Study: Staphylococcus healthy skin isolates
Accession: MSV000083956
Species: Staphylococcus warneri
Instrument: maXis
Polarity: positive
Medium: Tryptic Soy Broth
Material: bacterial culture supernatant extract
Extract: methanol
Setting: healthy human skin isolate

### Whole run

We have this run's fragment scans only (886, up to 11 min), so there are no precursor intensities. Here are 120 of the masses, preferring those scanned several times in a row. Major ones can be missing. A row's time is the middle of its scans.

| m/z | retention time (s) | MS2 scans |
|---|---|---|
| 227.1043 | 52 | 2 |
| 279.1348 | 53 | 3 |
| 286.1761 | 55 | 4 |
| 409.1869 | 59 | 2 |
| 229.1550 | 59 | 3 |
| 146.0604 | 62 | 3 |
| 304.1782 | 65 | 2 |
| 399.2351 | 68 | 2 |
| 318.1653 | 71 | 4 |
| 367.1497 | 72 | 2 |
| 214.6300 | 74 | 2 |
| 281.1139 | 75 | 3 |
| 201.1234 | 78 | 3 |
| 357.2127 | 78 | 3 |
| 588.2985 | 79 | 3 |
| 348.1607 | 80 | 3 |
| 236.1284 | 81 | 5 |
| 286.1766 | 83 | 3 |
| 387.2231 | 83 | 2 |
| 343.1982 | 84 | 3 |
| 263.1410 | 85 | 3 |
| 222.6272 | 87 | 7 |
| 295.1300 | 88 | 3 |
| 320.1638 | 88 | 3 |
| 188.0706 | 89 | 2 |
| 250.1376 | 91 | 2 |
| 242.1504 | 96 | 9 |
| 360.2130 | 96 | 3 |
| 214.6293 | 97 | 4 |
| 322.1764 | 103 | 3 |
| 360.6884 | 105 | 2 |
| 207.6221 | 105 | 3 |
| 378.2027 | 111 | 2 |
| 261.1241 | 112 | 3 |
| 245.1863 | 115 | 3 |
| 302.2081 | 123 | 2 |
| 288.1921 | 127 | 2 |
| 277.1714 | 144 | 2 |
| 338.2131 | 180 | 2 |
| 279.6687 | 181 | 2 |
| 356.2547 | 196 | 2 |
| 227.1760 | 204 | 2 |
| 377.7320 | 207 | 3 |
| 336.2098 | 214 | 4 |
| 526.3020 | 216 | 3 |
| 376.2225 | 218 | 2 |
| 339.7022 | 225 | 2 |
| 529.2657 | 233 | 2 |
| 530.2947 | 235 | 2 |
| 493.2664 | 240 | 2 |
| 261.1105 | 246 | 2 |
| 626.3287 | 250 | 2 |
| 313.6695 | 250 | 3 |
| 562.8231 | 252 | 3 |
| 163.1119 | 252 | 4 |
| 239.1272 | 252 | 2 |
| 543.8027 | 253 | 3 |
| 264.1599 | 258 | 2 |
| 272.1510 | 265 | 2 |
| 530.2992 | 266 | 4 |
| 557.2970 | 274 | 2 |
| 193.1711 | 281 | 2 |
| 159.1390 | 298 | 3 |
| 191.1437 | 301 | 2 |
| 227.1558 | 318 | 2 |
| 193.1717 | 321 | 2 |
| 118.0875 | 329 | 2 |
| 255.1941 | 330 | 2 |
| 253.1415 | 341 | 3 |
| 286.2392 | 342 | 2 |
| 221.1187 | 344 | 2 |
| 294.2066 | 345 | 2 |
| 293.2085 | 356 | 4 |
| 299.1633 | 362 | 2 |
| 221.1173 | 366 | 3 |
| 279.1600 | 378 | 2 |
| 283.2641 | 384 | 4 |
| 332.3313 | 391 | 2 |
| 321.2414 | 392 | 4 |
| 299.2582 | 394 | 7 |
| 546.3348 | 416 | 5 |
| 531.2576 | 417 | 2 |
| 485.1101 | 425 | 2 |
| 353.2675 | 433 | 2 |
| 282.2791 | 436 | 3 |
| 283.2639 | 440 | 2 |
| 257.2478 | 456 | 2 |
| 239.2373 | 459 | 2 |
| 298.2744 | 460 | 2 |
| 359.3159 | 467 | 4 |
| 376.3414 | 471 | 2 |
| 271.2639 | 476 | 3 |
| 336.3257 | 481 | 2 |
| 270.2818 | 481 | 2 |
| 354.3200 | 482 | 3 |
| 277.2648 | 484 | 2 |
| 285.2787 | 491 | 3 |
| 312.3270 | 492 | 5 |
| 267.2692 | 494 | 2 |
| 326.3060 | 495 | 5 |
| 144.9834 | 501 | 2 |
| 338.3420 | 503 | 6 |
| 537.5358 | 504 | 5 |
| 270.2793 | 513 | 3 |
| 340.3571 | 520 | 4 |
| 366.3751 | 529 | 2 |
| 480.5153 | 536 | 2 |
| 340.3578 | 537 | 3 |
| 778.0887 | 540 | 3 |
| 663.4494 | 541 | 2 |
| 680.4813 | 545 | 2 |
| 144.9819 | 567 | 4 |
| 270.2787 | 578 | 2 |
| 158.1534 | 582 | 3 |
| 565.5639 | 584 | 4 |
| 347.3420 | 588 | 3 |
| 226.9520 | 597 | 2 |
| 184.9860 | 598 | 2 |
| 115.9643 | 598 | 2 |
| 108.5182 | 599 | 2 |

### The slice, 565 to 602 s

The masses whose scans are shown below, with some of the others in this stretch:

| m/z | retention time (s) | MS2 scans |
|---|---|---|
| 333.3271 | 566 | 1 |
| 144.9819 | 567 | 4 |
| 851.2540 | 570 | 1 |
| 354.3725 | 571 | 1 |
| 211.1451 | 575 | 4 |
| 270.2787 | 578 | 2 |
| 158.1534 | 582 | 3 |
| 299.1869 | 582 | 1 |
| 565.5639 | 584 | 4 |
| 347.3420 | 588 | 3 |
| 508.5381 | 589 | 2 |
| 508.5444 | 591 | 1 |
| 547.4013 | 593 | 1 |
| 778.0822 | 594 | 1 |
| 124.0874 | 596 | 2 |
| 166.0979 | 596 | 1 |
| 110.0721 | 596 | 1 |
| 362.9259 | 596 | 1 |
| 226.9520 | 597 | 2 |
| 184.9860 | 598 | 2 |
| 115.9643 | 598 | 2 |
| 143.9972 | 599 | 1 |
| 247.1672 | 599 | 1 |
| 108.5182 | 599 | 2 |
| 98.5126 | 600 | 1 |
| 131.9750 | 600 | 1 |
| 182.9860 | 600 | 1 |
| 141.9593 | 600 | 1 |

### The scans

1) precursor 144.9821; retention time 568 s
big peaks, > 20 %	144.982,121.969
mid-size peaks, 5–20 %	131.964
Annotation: Ion formula probably C5H2N2NaS+. This scan alone may not settle the call.

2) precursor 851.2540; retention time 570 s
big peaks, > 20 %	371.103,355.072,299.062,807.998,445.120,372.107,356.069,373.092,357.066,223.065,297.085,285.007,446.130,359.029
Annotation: Likely siloxane background ion. Estimated probability 0.95.

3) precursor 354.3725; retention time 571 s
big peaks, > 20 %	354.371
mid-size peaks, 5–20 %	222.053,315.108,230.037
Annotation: Ion formula probably C23H48NO+. This scan alone may not settle the call.

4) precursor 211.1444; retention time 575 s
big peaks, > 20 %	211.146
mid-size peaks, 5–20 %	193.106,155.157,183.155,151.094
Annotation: Ion formula probably C11H19N2O2+. This scan alone may not settle the call.

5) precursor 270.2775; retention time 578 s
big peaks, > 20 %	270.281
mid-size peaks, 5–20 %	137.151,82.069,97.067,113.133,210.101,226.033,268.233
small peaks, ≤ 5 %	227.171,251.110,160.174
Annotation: Ion formula probably C17H36NO+. This scan alone may not settle the call.

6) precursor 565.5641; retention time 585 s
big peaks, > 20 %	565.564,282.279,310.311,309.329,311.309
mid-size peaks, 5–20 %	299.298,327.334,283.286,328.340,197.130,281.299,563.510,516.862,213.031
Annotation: [M+H]+ of C36H72N2O2; probably N-[2-(hexadecanoylamino)ethyl]octadecanamide, CCCCCCCCCCCCCCCCCC(=O)NCCNC(=O)CCCCCCCCCCCCCCC or a near isomer. Estimated probability 0.74. Likely class: Fatty Acyls.
Fragment ions:
  282.279: C18H36NO+
  309.329: C20H41N2+
  310.311: C20H40NO+
  327.334: C20H43N2O+
  565.564: C36H73N2O2+ (precursor)

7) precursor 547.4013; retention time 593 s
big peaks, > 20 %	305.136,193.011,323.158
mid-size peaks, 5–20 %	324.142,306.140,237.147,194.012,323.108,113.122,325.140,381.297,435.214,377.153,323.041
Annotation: Likely formula C33H54O6 ([M+H]+, ion C33H55O6+). Estimated probability 0.83. Likely class: Benzene and substituted derivatives.
Fragment ions:
  193.011: C9H5O5+
  237.147: C14H21O3+
  305.136: C17H21O5+
  381.297: C23H41O4+
Possible structures for C33H54O6 [M+H]+ (probability):
  Tris(2-ethylhexyl)trimellitate, CCCCC(CC)COC(=O)c1ccc(C(=O)OCC(CC)CCCC)c(C(=O)OCC(CC)CCCC)c1: 42%
  trioctyl benzene-1,2,4-tricarboxylate, CCCCCCCCOC(=O)c1ccc(C(=O)OCCCCCCCC)c(C(=O)OCCCCCCCC)c1: 22%
  none of these: 36%

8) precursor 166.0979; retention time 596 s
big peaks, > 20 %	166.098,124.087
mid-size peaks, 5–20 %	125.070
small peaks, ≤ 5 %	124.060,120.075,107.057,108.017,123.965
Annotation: Ion formula probably C8H12N3O+. This scan alone may not settle the call. Estimated probability 0.82.
Fragment ions:
  124.087: C6H10N3+
  125.070: C6H9N2O+
  166.098: C8H12N3O+ (precursor)

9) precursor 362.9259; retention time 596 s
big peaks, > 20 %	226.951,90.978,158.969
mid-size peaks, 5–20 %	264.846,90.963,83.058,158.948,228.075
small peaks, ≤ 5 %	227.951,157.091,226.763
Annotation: Likely salt cluster ion. Estimated probability 0.80.

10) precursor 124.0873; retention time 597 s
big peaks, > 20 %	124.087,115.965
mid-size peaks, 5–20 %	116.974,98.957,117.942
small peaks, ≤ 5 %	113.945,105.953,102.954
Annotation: Ion formula probably C6H10N3+.

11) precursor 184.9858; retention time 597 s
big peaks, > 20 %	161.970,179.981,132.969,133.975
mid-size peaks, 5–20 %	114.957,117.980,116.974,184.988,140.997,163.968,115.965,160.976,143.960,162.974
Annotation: Likely inorganic or metal-containing ion. Estimated probability 0.80.

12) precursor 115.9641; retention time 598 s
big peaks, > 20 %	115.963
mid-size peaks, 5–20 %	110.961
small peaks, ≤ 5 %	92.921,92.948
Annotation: Likely inorganic or metal-containing ion. This scan alone may not settle the call. Estimated probability 0.78.

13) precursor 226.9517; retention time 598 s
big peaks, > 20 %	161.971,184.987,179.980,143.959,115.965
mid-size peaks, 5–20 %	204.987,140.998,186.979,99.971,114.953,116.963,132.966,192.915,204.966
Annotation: Likely salt cluster ion. This scan alone may not settle the call. Estimated probability 0.77.

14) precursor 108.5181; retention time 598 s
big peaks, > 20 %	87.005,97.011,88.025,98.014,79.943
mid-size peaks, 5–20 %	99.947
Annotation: Likely inorganic or metal-containing ion. This scan alone may not settle the call. Estimated probability 0.75.

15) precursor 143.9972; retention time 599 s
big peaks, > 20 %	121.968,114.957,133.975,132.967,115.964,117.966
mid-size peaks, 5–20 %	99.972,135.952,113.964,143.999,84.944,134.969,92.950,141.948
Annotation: Likely inorganic or metal-containing ion. This scan alone may not settle the call. Estimated probability 0.71.

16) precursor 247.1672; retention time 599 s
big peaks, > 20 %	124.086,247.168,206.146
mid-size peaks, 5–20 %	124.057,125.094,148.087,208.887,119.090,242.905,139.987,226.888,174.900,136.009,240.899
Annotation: The ion is C12H19N6+. This scan alone may not settle the call. Estimated probability 0.96.
Fragment ions:
  124.086: C6H10N3+
  148.087: C8H10N3+
  247.168: C12H19N6+ (precursor)

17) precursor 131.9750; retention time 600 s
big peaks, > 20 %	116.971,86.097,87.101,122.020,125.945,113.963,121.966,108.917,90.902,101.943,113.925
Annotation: Likely inorganic or metal-containing ion. This scan alone may not settle the call. Estimated probability 0.73.

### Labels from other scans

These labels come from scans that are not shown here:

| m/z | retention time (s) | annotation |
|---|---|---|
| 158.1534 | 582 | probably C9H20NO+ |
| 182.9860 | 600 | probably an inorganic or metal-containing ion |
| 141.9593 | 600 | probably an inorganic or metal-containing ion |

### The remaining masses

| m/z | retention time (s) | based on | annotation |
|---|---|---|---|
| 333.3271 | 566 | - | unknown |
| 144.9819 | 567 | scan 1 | tentatively C5H2N2NaS+ |
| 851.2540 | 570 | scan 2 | probably a siloxane background ion |
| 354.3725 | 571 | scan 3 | tentatively C23H48NO+ |
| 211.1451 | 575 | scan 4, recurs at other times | tentatively C11H19N2O2+ (perhaps background, or a peak's tail) |
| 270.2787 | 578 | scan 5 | tentatively C17H36NO+ |
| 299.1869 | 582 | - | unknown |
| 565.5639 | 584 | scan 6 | likely N-[2-(hexadecanoylamino)ethyl]octadecanamide or an isomer, C36H72N2O2 [M+H]+, usually a lab contaminant |
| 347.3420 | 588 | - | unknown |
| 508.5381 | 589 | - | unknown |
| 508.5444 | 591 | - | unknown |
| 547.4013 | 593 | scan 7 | probably C33H54O6 [M+H]+ |
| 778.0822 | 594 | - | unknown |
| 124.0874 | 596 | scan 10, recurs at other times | tentatively C6H10N3+ (perhaps background, or a peak's tail) |
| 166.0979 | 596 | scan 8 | tentatively C8H12N3O+ |
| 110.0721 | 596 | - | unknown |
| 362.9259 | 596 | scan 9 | probably a salt cluster ion |
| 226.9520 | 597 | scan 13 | probably a salt cluster ion |
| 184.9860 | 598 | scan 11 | probably an inorganic or metal-containing ion |
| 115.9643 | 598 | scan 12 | probably an inorganic or metal-containing ion |
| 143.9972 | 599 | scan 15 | probably an inorganic or metal-containing ion |
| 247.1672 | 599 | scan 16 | probably C12H19N6+ |
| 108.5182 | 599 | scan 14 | probably an inorganic or metal-containing ion |
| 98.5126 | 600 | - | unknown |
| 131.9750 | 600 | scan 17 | probably an inorganic or metal-containing ion |